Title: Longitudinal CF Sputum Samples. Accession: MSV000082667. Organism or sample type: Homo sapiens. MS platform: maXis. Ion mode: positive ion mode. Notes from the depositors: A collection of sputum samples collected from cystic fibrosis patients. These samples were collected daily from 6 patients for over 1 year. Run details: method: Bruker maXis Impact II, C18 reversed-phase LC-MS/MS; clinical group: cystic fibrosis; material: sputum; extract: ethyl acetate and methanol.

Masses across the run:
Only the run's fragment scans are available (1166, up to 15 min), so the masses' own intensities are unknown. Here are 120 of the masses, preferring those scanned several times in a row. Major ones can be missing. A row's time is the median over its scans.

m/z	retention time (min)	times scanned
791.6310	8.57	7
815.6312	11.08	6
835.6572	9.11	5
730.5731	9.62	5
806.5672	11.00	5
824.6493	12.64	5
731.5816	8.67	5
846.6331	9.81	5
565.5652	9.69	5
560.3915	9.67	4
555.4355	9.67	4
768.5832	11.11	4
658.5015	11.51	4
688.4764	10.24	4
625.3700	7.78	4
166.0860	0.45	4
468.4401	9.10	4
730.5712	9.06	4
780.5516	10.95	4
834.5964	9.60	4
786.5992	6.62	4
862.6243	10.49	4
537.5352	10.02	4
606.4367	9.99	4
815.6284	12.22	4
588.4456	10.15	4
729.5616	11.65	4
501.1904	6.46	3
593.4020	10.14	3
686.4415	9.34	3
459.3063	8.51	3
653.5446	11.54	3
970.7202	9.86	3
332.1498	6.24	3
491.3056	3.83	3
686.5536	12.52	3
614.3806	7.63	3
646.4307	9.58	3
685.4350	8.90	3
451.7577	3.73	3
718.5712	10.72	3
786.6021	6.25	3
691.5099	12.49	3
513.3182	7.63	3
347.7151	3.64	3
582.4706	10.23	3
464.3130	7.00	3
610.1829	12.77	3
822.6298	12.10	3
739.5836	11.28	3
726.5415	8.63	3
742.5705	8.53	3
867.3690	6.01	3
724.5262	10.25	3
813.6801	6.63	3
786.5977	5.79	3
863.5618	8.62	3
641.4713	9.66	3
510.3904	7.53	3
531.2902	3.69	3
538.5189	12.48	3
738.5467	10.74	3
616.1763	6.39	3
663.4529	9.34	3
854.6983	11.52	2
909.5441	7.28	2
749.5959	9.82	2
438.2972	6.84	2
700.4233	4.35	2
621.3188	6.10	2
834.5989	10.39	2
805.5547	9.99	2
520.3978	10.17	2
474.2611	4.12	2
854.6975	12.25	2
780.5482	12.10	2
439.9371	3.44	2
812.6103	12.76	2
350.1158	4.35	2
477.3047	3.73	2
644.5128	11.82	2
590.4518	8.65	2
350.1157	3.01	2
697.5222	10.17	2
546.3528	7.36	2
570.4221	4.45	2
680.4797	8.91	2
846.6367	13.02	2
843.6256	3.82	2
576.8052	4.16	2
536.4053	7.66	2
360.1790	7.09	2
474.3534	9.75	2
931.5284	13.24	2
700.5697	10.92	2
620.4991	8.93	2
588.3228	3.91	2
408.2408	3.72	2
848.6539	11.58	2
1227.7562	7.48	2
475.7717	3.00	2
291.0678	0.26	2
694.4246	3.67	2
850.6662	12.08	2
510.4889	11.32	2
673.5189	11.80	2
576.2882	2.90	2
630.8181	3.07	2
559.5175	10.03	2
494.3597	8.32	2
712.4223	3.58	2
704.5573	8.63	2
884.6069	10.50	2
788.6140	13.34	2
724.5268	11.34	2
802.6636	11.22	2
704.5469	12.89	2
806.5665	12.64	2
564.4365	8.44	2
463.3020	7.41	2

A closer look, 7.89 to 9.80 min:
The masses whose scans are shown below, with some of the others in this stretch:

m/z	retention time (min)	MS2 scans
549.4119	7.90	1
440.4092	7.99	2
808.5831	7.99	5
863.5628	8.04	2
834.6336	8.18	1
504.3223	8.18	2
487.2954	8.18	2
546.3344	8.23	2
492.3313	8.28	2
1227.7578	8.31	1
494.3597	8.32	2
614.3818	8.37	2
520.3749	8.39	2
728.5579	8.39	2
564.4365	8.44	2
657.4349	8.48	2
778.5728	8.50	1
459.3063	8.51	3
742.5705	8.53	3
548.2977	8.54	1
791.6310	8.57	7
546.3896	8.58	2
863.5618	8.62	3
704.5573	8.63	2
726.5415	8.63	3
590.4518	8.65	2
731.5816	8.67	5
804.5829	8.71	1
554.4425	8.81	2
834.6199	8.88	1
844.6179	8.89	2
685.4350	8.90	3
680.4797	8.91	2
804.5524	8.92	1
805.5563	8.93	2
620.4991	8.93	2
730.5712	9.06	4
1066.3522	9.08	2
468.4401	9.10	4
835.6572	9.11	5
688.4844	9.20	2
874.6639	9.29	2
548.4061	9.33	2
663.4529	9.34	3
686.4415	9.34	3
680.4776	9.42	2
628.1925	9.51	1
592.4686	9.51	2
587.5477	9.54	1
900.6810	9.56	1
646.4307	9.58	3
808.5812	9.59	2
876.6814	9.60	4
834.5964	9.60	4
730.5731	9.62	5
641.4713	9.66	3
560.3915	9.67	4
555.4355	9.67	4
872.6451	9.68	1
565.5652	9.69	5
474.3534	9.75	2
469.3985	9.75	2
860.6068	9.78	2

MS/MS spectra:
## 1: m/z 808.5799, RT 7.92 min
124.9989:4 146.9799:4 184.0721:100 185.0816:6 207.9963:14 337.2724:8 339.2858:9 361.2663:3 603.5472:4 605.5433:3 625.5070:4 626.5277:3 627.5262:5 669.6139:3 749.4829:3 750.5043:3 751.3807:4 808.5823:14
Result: Best ion formula, uncertain: C44H84NNaO8P+.
Peak assignments:
  808.5823 C44H84NNaO8P+ precursor
  339.2858 C19H40NaO3+
  337.2724 C21H37O3+

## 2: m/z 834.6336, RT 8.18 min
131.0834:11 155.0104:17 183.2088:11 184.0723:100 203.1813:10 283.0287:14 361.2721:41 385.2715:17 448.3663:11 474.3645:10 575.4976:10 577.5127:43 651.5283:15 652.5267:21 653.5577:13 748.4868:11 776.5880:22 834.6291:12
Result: Best ion formula, uncertain: C49H89NO7P+. This scan alone may not settle the call.
Peak assignments:
  834.6291 C49H89NO7P+ precursor
  651.5283 C36H76O7P+
  361.2721 C23H37O3+
  155.0104 C3H8O5P+

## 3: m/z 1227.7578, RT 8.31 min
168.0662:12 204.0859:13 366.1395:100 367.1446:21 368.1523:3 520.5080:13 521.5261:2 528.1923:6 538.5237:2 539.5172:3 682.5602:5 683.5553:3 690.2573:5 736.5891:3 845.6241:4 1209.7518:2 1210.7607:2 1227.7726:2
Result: Tentatively CCCCCCCCCCCCCC=CC(O)C(COC1OC(CO)C(OC2OC(CO)C(OC3OC(CO)C(O)C(O)C3NC(C)=O)C(OC3OC(CO)C(O)C(O)C3O)C2O)C(O)C1O)NC(=O)CCCCCCCCCCCCCCC or a related isomer (C60H110N2O23, [M+H]+).
Peak assignments:
  366.1395 C14H24NO10+
  204.0859 C8H14NO5+

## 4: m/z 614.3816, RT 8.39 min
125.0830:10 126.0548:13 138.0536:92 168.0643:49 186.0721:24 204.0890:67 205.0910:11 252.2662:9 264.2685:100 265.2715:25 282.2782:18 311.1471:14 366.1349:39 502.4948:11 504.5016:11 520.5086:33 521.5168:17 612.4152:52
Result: Small ions: 126.0548 C6H8NO2+.

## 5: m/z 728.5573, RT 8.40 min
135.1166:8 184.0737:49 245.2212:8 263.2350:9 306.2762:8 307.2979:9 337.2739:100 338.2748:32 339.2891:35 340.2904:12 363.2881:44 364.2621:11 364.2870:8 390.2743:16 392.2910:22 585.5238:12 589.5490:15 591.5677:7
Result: [M+H]+ of PE O-36:3, C41H78NO7P.
Peak assignments:
  591.5677 C39H75O3+
  585.5238 C39H69O3+
  392.2910 C20H43NO4P+
  390.2743 C20H41NO4P+
  364.2621 C25H34NO+
  363.2881 C23H39O3+
  339.2891 C21H39O3+
  337.2739 C21H37O3+
  307.2979 C21H39O+
  135.1166 C10H15+

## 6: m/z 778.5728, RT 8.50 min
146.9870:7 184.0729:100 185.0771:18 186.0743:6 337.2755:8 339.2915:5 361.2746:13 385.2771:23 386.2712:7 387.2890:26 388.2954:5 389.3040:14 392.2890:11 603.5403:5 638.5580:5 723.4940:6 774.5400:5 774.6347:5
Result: Composition C45H81NO7P+; not identified further.
Peak assignments:
  389.3040 C25H41O3+
  388.2954 C21H43NO3P+
  387.2890 C25H39O3+
  385.2771 C28H35N+•

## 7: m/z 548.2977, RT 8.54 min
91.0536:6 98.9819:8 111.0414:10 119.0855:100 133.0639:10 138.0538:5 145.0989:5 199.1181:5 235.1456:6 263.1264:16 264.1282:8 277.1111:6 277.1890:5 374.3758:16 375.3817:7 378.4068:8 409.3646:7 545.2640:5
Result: Best ion formula, uncertain: C24H48NNaO9P+. This scan alone may not settle the call.
Peak assignments:
  263.1264 C15H19O4+
  138.0538 C7H8NO2+
  133.0639 C9H9O+
  119.0855 C9H11+
  111.0414 C4H8NaO2+
  91.0536 C7H7+

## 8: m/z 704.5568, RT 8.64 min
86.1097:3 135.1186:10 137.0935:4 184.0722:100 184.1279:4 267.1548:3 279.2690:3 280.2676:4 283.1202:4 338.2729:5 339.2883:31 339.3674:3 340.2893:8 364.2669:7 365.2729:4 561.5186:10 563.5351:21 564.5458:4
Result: Best ion formula, uncertain: C39H79NO7P+.
Peak assignments:
  339.2883 C21H39O3+

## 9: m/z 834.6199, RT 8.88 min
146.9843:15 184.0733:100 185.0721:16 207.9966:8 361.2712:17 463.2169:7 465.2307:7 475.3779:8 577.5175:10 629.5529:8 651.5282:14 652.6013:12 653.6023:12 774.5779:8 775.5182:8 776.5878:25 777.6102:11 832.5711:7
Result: A weak lead: PS 39:0, C45H88NO10P, [M+H]+.
Peak assignments:
  652.6013 C44H78NO2+
  651.5282 C36H76O7P+
  577.5175 C37H69O4+
  146.9843 C4H4O4P+

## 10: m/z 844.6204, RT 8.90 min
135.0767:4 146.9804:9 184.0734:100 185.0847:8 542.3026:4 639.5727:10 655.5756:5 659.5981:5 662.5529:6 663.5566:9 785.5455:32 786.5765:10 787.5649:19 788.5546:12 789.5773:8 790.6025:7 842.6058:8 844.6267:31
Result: A weak lead: PC O-42:8, C50H86NO7P, [M+H]+.
Peak assignments:
  844.6267 C50H87NO7P+ precursor
  789.5773 C47H82O7P+
  788.5546 C46H79NO7P+
  786.5765 C47H81NO6P+
  785.5455 C47H78O7P+
  655.5756 C40H80O4P+

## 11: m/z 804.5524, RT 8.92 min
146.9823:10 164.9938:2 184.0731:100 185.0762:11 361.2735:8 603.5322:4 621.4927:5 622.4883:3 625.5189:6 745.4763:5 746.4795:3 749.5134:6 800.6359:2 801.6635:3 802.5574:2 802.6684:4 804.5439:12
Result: Likely formula C46H78NO8P ([M+H]+, ion C46H79NO8P+).
Peak assignments:
  804.5439 C46H79NO8P+ precursor
  745.4763 C43H70O8P+
  625.5189 C41H69O4+
  603.5322 C39H71O4+
  361.2735 C23H37O3+

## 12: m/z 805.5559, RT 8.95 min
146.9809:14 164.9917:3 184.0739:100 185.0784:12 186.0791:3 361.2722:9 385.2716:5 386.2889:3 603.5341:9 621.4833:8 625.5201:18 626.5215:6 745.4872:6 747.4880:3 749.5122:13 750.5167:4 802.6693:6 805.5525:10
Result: A weak lead: PC 38:7, C46H78NO8P, [M+H]+. What was isolated is the M+1 isotope of that ion.

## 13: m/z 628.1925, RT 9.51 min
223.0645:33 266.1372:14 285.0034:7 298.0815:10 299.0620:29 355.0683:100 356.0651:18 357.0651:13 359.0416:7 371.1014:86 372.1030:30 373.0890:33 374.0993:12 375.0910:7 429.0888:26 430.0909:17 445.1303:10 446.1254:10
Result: Reads as siloxane background ion. This scan alone may not settle the call.

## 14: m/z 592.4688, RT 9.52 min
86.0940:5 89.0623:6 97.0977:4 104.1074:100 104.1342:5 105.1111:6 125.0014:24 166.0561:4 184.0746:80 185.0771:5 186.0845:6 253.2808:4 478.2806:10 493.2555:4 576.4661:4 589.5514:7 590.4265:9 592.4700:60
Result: A weak lead: LPC O-24:1, C32H66NO6P, [M+H]+. This scan alone may not settle the call.
Peak assignments:
  592.4700 C32H67NO6P+ precursor
  104.1074 C5H14NO+

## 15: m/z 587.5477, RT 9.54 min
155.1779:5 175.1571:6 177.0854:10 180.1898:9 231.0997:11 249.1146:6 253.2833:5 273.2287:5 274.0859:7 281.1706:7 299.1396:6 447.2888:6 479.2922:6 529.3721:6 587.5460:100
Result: Composition C36H72N2NaO2+; not identified further. Another ion of the same compound would help confirm this.

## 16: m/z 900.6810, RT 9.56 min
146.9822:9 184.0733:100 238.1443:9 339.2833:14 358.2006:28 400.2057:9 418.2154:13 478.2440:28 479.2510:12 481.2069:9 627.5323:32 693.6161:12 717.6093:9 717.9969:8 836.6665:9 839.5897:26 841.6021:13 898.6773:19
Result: A weak lead: PC O-46:8, C54H94NO7P, [M+H]+.
Peak assignments:
  836.6665 C53H91NO4P+
  627.5323 C41H71O4+
  358.2006 C21H28NO4+
  238.1443 C13H20NO3+

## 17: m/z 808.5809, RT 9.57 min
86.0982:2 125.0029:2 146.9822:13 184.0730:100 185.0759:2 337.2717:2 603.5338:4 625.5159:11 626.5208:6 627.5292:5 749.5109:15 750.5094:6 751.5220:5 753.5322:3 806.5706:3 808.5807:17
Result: Composition C44H84NNaO8P+; not identified further. Another ion of the same compound would help confirm this.
Peak assignments:
  808.5807 C44H84NNaO8P+ precursor
  751.5220 C41H77NaO8P+
  749.5109 C41H75NaO8P+
  627.5292 C39H72NaO4+
  626.5208 C35H74NNaO4P+
  603.5338 C39H71O4+
  146.9822 C2H5NaO4P+

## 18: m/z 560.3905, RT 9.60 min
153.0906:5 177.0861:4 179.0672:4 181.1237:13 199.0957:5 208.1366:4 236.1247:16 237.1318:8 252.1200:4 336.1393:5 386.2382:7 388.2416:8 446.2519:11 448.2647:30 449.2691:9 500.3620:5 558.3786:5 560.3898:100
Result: Composition C31H55NNaO6+; not identified further. This scan alone may not settle the call.
Peak assignments:
  560.3898 C31H55NNaO6+ precursor
  448.2647 C23H39NNaO6+
  446.2519 C23H37NNaO6+
  252.1200 C11H19NNaO4+
  237.1318 C10H21O6+
  236.1247 C11H19NNaO3+
  199.0957 C10H15O4+
  179.0672 C8H12NaO3+
  153.0906 C9H13O2+

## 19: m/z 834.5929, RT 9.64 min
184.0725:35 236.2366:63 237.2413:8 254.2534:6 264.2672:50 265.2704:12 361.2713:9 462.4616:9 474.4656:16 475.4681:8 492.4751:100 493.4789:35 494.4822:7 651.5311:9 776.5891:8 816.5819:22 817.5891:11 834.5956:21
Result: Neutral losses: H2O to 816.5819. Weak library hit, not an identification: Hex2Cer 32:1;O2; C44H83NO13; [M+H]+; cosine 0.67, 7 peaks.

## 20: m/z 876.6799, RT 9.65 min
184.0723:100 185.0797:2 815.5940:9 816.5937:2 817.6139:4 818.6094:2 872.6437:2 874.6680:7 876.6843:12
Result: Likely the lipid PC O-44:6 (C52H94NO7P, [M+H]+). This scan alone may not settle the call.

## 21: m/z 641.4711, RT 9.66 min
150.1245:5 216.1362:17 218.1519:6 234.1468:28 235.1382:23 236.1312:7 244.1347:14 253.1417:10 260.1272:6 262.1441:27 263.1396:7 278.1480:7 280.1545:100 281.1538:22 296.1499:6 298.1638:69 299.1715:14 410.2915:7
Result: Best ion formula, uncertain: C35H65N2O8+.
Peak assignments:
  299.1715 C15H25NO5+•
  298.1638 C15H24NO5+
  296.1499 C15H22NO5+
  281.1538 C19H21O2+
  280.1545 C15H22NO4+
  263.1396 C14H19N2O3+
  262.1441 C15H20NO3+
  260.1272 C15H18NO3+

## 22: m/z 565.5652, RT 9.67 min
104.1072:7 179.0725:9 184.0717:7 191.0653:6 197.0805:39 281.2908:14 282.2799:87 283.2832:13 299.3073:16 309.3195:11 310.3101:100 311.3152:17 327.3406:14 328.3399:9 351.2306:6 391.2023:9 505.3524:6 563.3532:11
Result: Composition C36H73N2O2+; not identified further. This scan alone may not settle the call.

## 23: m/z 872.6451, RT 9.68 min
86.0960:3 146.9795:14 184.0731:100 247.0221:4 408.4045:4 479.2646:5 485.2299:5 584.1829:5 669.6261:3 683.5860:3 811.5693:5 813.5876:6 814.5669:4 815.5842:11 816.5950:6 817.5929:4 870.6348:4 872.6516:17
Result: Best ion formula, uncertain: C50H92NNaO7P+. Another ion of the same compound would help confirm this.

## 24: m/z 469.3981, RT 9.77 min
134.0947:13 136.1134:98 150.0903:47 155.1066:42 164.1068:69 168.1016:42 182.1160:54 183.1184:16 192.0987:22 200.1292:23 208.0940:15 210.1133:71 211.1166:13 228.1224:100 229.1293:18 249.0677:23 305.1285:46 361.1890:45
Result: Small ions: 164.1068 C10H14NO+, 155.1066 C9H15O2+.

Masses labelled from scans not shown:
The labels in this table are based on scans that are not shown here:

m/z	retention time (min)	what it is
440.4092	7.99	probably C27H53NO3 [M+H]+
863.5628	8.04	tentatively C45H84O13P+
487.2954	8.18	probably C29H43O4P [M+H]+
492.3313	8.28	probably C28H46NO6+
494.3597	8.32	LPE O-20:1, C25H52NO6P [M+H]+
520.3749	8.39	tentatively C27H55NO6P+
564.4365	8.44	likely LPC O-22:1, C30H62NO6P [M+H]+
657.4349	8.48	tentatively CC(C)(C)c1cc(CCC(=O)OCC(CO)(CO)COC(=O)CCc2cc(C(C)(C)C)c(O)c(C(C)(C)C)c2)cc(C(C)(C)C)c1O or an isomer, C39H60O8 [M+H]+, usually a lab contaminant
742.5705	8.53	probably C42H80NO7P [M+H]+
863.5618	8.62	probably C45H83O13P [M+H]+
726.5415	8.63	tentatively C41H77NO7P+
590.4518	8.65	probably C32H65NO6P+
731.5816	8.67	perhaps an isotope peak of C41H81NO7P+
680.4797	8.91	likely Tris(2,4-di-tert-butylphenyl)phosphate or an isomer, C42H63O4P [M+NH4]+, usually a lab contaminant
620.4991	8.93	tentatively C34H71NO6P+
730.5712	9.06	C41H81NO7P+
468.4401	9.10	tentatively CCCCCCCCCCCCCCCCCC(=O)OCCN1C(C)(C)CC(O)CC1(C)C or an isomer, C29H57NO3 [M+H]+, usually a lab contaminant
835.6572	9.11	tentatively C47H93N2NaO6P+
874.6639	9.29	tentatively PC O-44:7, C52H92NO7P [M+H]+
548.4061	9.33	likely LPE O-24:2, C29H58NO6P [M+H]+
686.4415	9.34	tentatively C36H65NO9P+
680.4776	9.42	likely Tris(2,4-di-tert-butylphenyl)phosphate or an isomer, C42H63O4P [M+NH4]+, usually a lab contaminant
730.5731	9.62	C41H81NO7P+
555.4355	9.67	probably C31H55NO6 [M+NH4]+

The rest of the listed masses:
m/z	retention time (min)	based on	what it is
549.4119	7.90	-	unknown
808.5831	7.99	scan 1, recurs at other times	tentatively C44H84NNaO8P+ (perhaps background, or a peak's tail)
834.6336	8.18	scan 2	tentatively C49H89NO7P+
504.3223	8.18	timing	probably [M+NH4]+ of the molecule that gives 487.2954 (C29H43O4P)
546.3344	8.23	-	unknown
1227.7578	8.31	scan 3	tentatively CCCCCCCCCCCCCC=CC(O)C(COC1OC(CO)C(OC2OC(CO)C(OC3OC(CO)C(O)C(O)C3NC(C)=O)C(OC3OC(CO)C(O)C(O)C3O)C2O)C(O)C1O)NC(=O)CCCCCCCCCCCCCCC or an isomer, C60H110N2O23 [M+H]+
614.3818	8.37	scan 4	unknown
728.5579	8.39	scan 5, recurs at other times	PE O-36:3, C41H78NO7P [M+H]+ (perhaps background, or a peak's tail)
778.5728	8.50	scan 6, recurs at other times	C45H81NO7P+ (perhaps background, or a peak's tail)
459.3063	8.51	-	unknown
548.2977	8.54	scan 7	tentatively C24H48NNaO9P+
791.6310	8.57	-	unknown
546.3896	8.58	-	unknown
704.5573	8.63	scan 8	tentatively C39H79NO7P+
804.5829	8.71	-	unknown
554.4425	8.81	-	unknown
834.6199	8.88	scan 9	tentatively PS 39:0, C45H88NO10P [M+H]+
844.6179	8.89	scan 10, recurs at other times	tentatively PC O-42:8, C50H86NO7P [M+H]+ (perhaps background, or a peak's tail)
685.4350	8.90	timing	probably [M+Na]+ of the molecule that gives 680.4797 (likely Tris(2,4-di-tert-butylphenyl)phosphate or an isomer), usually a lab contaminant
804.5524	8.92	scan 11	probably C46H78NO8P [M+H]+
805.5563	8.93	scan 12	perhaps an isotope peak of C46H79NO8P+
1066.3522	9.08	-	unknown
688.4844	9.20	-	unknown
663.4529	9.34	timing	probably [M+H]+ of the molecule that gives 680.4776 (likely Tris(2,4-di-tert-butylphenyl)phosphate or an isomer), usually a lab contaminant
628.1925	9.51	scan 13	probably a siloxane background ion
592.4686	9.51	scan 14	tentatively LPC O-24:1, C32H66NO6P [M+H]+
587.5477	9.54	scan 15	probably C36H72N2NaO2+
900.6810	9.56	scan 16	tentatively PC O-46:8, C54H94NO7P [M+H]+
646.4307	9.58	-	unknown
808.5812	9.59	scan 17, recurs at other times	probably C44H84NNaO8P+ (perhaps background, or a peak's tail)
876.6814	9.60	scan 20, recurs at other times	likely PC O-44:6, C52H94NO7P [M+H]+ (perhaps background, or a peak's tail)
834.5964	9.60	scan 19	unknown
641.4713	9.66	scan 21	tentatively C35H65N2O8+
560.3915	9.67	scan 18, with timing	probably [M+Na]+ of the molecule that gives 555.4355 (C31H55NO6)
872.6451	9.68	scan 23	tentatively C50H92NNaO7P+
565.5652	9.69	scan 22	probably C36H73N2O2+
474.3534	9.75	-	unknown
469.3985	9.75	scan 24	unknown
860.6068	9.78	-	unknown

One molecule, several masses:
- At 8.18 min, 2 masses probably come from one molecule, C29H43O4P: 487.2954 [M+H]+ and 504.3223 [M+NH4]+.
- At 8.91 min, 2 masses probably come from one molecule, likely Tris(2,4-di-tert-butylphenyl)phosphate or an isomer (C42H63O4P), usually a lab contaminant: 680.4797 [M+NH4]+ and 685.4350 [M+Na]+.
- At 9.42 min, 2 masses probably come from one molecule, likely Tris(2,4-di-tert-butylphenyl)phosphate or an isomer (C42H63O4P), usually a lab contaminant: 680.4776 [M+NH4]+ and 663.4529 [M+H]+.
- At 9.67 min, 2 masses probably come from one molecule, C31H55NO6: 555.4355 [M+NH4]+ and 560.3915 [M+Na]+.